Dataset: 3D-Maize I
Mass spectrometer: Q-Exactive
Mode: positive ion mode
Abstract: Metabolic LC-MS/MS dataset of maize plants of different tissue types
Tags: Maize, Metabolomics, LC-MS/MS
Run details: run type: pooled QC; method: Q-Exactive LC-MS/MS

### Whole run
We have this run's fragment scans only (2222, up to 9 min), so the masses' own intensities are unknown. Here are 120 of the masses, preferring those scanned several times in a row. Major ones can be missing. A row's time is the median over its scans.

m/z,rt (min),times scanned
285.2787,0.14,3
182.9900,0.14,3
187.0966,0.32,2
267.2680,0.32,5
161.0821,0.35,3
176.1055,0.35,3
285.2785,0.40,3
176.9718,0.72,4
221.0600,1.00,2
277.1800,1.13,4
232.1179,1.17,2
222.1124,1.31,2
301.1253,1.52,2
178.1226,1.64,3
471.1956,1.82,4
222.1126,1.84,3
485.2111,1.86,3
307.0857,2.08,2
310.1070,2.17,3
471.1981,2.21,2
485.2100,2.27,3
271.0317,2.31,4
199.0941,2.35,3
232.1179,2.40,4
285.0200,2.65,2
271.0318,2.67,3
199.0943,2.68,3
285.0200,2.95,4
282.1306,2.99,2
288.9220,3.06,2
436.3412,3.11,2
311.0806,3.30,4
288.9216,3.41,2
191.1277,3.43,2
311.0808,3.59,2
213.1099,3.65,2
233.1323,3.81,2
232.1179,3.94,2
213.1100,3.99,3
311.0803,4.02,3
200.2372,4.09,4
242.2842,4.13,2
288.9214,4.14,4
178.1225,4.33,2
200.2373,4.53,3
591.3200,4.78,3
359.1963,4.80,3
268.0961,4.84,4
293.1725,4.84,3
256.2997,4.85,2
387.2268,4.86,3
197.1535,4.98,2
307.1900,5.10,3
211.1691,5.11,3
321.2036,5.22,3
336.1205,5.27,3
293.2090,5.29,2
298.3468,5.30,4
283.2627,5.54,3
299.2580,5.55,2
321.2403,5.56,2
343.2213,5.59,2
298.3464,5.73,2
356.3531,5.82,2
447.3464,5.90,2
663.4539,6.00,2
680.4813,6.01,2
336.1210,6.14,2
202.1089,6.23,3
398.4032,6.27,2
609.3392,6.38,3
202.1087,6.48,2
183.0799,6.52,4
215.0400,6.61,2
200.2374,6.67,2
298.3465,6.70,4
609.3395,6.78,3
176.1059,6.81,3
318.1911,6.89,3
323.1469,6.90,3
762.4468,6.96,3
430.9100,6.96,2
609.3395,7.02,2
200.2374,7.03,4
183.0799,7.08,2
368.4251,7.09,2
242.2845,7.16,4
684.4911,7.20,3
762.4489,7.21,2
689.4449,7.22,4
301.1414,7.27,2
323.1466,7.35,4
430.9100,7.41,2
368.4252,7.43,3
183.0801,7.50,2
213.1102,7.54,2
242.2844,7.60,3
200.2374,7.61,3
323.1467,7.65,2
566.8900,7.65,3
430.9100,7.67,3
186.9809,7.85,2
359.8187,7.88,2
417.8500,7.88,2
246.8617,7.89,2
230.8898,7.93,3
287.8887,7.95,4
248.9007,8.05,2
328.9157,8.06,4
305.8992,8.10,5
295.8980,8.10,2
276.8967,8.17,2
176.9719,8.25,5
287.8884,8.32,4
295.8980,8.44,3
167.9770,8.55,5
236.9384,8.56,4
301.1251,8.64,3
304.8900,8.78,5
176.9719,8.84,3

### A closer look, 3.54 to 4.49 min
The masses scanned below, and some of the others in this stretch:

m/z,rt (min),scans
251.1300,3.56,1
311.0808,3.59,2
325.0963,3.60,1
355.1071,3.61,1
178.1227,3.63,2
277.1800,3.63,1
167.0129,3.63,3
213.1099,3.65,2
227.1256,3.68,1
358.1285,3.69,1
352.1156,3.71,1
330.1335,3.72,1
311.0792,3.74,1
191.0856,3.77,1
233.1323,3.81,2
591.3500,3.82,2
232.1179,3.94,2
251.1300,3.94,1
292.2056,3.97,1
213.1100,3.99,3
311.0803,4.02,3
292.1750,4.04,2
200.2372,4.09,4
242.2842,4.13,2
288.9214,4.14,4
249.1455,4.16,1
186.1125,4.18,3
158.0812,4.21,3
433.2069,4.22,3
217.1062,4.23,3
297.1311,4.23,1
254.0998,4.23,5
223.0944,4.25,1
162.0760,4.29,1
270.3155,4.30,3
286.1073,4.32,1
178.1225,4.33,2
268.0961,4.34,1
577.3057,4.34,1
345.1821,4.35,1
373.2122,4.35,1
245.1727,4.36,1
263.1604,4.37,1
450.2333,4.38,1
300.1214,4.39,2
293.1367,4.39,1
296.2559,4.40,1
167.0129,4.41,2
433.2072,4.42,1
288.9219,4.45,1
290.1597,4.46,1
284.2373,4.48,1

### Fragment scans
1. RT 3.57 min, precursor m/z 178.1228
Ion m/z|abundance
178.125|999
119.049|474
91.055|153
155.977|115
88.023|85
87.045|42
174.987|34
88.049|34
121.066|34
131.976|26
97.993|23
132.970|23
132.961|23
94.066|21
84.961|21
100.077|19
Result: Precursor loses C3H9N to 119.049. By mass alone: 91.055 C7H7+. Possible markers: 91.055 (benzyl or tropylium). Tentative formulas, best first: C11H16NO+, score 0.20.

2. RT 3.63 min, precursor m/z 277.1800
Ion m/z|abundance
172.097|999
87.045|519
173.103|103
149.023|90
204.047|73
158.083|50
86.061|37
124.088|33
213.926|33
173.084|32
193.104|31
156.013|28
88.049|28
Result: Tentative composition C17H25O3+. This scan alone may not settle the call. Some main peaks are unassigned, so the spectrum may be mixed.

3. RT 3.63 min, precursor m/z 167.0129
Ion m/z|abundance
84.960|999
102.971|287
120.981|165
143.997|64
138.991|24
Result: Reads as inorganic or metal-containing ion. Confidence 0.80.

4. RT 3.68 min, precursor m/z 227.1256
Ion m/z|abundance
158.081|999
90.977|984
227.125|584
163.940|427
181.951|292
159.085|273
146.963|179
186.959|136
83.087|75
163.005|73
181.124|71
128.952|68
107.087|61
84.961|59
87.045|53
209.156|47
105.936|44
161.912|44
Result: Tentative composition C10H20NaO4+. The call may need more than this one scan. Some main peaks are unassigned, so the spectrum may be mixed.

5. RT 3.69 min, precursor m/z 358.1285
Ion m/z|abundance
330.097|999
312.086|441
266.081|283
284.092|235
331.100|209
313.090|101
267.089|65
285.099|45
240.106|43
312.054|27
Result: C19H20NO6+; most likely C19H19NO6 as [M+H]+. No structure assigned.

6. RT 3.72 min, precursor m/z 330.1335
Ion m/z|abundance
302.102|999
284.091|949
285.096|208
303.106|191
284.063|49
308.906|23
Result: Composition C18H20NO5+; not identified further.

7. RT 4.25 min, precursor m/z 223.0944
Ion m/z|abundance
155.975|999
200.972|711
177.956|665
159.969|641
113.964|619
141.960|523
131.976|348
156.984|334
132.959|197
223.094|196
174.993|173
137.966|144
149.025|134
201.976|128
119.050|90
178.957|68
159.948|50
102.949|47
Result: Reads as inorganic or metal-containing ion. Confidence 0.80.

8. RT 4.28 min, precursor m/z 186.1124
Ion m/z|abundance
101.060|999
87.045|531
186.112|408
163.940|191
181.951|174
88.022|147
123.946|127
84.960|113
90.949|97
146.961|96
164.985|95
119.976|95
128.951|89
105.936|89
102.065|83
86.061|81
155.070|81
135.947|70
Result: Tentative composition C9H16NO3+. Confidence 0.78.
Peak formulas, by exact mass: 86.061 C4H8NO+ | 87.045 C4H7O2+ (C5H9NO lost) | 101.060 C5H9O2+ (C4H7NO lost) | 155.070 C8H11O3+ (CH5N lost) | 186.112 precursor

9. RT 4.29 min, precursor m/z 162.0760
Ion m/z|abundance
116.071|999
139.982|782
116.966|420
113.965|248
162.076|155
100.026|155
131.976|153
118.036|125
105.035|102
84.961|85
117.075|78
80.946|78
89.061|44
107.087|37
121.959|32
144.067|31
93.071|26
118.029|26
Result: C6H12NO4+; most likely C6H11NO4 as [M+H]+. No structure assigned. Some main peaks are unassigned, so the spectrum may be mixed.

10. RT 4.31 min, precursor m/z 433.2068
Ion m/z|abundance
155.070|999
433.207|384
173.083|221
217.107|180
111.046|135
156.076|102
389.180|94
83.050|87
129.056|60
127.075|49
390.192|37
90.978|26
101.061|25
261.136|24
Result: Tentative composition C20H33O10+. This ion alone may not settle the call. Confidence 0.84.
Peak formulas, by exact mass: 83.050 C5H7O+ | 127.075 C7H11O2+ | 155.070 C8H11O3+ | 217.107 C10H17O5+ | 433.207 precursor

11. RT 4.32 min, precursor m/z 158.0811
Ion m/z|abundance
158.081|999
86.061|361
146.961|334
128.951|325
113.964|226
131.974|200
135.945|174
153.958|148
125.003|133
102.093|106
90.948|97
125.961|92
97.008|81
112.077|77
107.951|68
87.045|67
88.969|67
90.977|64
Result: Composition C7H12NO3+; not identified further. This ion alone may not settle the call. Some main peaks are unassigned, so the spectrum may be mixed.

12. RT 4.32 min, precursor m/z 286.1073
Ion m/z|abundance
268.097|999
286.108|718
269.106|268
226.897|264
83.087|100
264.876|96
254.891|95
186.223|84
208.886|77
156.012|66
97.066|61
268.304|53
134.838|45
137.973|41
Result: C16H16NO4+; most likely C16H15NO4 as [M+H]+. No structure assigned. Confidence 0.86.
Structure candidates for C16H15NO4 [M+H]+, most likely first: Coumarin 343, O=C(O)c1cc2cc3c4c(c2oc1=O)CCCN4CCC3: 0.36 | something else: 0.64
Peak formulas, by exact mass: 97.066 C6H9O+ | 268.097 C16H14NO3+ (H2O lost) | 269.106 C16H15NO3+• | 286.108 precursor

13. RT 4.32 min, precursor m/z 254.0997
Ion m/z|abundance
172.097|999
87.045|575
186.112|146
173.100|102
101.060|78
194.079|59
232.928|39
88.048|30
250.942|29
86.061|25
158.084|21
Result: [M+Na]+ of C10H17NO5; best candidate, uncertain: 2-[acetyl(2-acetyloxyethyl)amino]ethyl acetate, CC(=O)OCCN(CCOC(C)=O)C(C)=O. Confidence 0.65. Class: Carboxylic acids and derivatives.
Structure candidates for C10H17NO5 [M+Na]+, most likely first: 2-[acetyl(2-acetyloxyethyl)amino]ethyl acetate, CC(=O)OCCN(CCOC(C)=O)C(C)=O: 0.65 | something else: 0.35
Peak formulas, by exact mass: 87.045 C4H7O2+ | 101.060 C5H9O2+ | 172.097 C8H14NO3+ (C2H3NaO2 lost) | 186.112 C9H16NO3+ (CHNaO2 lost) | 194.079 C8H13NNaO3+ (C2H4O2 lost)

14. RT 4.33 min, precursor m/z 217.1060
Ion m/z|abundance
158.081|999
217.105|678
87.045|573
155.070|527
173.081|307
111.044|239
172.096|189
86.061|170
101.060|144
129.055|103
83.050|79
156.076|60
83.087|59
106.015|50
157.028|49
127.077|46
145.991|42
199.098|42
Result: Tentative composition C9H14N4NaO+. The call may need more than this one scan.

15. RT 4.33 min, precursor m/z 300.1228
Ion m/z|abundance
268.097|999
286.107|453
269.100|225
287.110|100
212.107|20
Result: Composition C17H18NO4+; not identified further.

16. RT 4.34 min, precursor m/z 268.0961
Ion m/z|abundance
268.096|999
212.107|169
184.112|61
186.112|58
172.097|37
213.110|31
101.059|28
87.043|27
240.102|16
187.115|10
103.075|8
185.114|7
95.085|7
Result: Tentative composition C16H14NO3+. This ion alone may not settle the call. Confidence 0.61.
Peak formulas, by exact mass: 87.043 C4H7O2+ | 184.112 C13H14N+ (C3O3 lost) | 212.107 C14H14NO+ (C2O2 lost) | 240.102 C15H14NO2+ (CO lost) | 268.096 precursor

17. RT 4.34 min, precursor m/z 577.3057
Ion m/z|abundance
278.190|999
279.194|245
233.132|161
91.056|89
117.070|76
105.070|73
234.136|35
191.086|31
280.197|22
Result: By mass alone: 117.070 C9H9+, 105.070 C8H9+.

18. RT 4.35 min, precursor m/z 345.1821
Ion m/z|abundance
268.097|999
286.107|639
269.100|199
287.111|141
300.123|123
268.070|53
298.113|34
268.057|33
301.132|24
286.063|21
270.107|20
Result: Tentative composition C19H25N2O4+. Confidence 0.77.
Structure candidates for C19H21NO4 [M+NH4]+, most likely first: CCCOC(=O)c1cccc(N2C(=O)C3C4CCC(C4)C3C2=O)c1: 0.12 | CC(C)OC(=O)c1cccc(N2C(=O)C3C4CCC(C4)C3C2=O)c1: 0.08 | CC(C)OC(=O)c1cc2cc3c4c(c2oc1=O)CCCN4CCC3: 0.04 | something else: 0.76
Peak formulas, by exact mass: 268.097 C16H14NO3+ | 286.107 C16H16NO4+ (C3H9N lost) | 300.123 C17H18NO4+ (C2H7N lost)

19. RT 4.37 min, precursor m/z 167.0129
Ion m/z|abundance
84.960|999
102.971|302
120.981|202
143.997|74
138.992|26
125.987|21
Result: Reads as inorganic or metal-containing ion. Confidence 0.80.

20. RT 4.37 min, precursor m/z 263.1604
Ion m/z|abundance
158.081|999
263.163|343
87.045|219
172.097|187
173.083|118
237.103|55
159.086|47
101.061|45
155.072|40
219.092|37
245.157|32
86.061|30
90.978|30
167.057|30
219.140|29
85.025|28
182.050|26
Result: Tentative composition C11H23N2O5+. Confidence 0.80.
Structure candidates, most likely first: NCCOCCOCCNC(=O)CCCC(=O)O as [M+H]+: 0.06 | 2-(butanoylamino)-5-ethoxy-5-oxopentanoic acid, CCCC(=O)NC(CCC(=O)OCC)C(=O)O as [M+NH4]+: 0.06 | something else: 0.88
Peak formulas, by exact mass: 87.045 C4H7O2+ | 158.081 C7H12NO3+ | 172.097 C8H14NO3+ (C3H9NO2 lost) | 173.083 C11H11NO+• | 263.163 precursor

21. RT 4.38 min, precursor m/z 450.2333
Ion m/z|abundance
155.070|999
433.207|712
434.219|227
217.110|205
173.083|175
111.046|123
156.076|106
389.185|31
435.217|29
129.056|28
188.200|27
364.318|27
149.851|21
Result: Tentative composition C20H36NO10+. Confidence 0.88.
Peak formulas, by exact mass: 155.070 C8H11O3+ | 173.083 C11H11NO+• | 217.110 C13H15NO2+• | 433.207 C20H33O10+ (NH3 lost)

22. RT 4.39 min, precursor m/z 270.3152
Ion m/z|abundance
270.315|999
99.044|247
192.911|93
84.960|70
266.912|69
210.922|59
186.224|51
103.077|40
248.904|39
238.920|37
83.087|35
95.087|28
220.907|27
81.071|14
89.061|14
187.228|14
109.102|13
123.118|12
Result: Tentative composition C18H40N+. This scan alone may not settle the call.

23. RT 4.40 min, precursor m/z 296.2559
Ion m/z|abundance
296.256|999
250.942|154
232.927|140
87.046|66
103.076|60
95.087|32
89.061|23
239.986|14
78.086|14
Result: Composition C16H35NNaO2+; not identified further. This ion alone may not settle the call.

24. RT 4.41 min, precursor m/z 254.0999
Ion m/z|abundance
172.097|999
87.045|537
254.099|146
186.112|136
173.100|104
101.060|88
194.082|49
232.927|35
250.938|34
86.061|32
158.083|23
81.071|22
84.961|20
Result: [M+Na]+ of C10H17NO5; best candidate, uncertain: 2-[acetyl(2-acetyloxyethyl)amino]ethyl acetate, CC(=O)OCCN(CCOC(C)=O)C(C)=O. Confidence 0.65.
Structure candidates for C10H17NO5 [M+Na]+, most likely first: 2-[acetyl(2-acetyloxyethyl)amino]ethyl acetate, CC(=O)OCCN(CCOC(C)=O)C(C)=O: 0.65 | something else: 0.35
Peak formulas, by exact mass: 87.045 C4H7O2+ | 101.060 C5H9O2+ | 172.097 C8H14NO3+ (C2H3NaO2 lost) | 186.112 C9H16NO3+ (CHNaO2 lost) | 194.082 C10H12NO3+ | 254.099 precursor

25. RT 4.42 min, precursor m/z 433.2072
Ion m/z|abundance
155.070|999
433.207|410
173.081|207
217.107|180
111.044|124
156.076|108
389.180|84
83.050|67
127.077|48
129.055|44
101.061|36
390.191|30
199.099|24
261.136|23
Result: [M+H]+ of C20H32O10; best candidate, uncertain: 1,4,7,14,17,20-hexaoxacyclohexacosane-8,13,21,26-tetrone, O=C1CCCCC(=O)OCCOCCOC(=O)CCCCC(=O)OCCOCCO1. Confidence 0.67. Class: Carboxylic acids and derivatives.
Structure candidates for C20H32O10 [M+H]+, most likely first: 1,4,7,14,17,20-hexaoxacyclohexacosane-8,13,21,26-tetrone, O=C1CCCCC(=O)OCCOCCOC(=O)CCCCC(=O)OCCOCCO1: 0.67 | something else: 0.33
Peak formulas, by exact mass: 83.050 C5H7O+ | 111.044 C6H7O2+ | 129.055 C6H9O3+ | 155.070 C8H11O3+ | 173.081 C8H13O4+ | 217.107 C10H17O5+ | 433.207 precursor

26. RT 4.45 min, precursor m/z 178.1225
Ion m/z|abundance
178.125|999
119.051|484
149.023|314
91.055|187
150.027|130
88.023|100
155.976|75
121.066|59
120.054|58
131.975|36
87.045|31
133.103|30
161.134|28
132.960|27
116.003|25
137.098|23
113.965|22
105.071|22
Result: By mass alone: 91.055 C7H7+. Possible markers: 91.055 (benzyl or tropylium).

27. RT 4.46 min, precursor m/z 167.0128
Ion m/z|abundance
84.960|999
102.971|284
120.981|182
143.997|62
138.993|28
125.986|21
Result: Reads as inorganic or metal-containing ion. Confidence 0.80.

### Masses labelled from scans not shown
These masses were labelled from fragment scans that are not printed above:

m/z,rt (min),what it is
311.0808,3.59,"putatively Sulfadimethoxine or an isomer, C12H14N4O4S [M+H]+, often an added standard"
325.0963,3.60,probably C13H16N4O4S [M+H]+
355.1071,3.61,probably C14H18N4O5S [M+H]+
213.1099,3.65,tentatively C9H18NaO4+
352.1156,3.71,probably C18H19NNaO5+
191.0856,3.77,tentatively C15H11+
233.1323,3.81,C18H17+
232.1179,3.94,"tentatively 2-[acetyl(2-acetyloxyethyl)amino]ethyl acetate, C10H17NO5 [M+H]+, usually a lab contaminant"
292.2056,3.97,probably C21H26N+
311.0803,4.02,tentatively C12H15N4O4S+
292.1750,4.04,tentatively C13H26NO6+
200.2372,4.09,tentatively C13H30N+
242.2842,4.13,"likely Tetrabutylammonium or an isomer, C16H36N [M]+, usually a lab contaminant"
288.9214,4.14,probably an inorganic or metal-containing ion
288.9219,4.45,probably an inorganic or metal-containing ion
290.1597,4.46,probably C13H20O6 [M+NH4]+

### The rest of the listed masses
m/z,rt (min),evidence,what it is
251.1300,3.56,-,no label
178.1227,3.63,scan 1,no label
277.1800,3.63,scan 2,tentatively C17H25O3+ (the spectrum may be mixed)
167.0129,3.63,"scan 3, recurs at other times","probably an inorganic or metal-containing ion (perhaps background, or a peak's tail)"
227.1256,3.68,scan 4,tentatively C10H20NaO4+ (the spectrum may be mixed)
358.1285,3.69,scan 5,probably C19H19NO6 [M+H]+
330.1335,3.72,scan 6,probably C18H20NO5+
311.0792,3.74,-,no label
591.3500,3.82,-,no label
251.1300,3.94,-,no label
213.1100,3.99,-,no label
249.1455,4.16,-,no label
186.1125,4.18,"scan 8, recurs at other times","tentatively C9H16NO3+ (perhaps background, or a peak's tail)"
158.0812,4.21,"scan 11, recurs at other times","probably C7H12NO3+ (the spectrum may be mixed) (perhaps background, or a peak's tail)"
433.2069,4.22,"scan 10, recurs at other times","tentatively C20H33O10+ (perhaps background, or a peak's tail)"
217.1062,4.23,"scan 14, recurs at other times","tentatively C9H14N4NaO+ (perhaps background, or a peak's tail)"
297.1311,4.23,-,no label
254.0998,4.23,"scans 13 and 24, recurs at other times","tentatively 2-[acetyl(2-acetyloxyethyl)amino]ethyl acetate, C10H17NO5 [M+Na]+, usually a lab contaminant (perhaps background, or a peak's tail)"
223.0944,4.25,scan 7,probably an inorganic or metal-containing ion
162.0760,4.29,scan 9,probably C6H11NO4 [M+H]+ (the spectrum may be mixed)
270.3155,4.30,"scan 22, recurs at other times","tentatively C18H40N+ (perhaps background, or a peak's tail)"
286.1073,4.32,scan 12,probably C16H15NO4 [M+H]+
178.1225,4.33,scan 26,no label
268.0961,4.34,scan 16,tentatively C16H14NO3+
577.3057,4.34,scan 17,no label
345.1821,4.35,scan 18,tentatively C19H25N2O4+
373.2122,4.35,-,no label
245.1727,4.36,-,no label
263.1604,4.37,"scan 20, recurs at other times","tentatively C11H23N2O5+ (perhaps background, or a peak's tail)"
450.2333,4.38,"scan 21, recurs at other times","tentatively C20H36NO10+ (perhaps background, or a peak's tail)"
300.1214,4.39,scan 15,probably C17H18NO4+
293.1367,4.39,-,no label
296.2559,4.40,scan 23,probably C16H35NNaO2+
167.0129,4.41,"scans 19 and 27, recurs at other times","probably an inorganic or metal-containing ion (perhaps background, or a peak's tail)"
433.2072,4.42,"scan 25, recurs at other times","tentatively 1,4,7,14,17,20-hexaoxacyclohexacosane-8,13,21,26-tetrone, C20H32O10 [M+H]+, usually a lab contaminant (perhaps background, or a peak's tail)"
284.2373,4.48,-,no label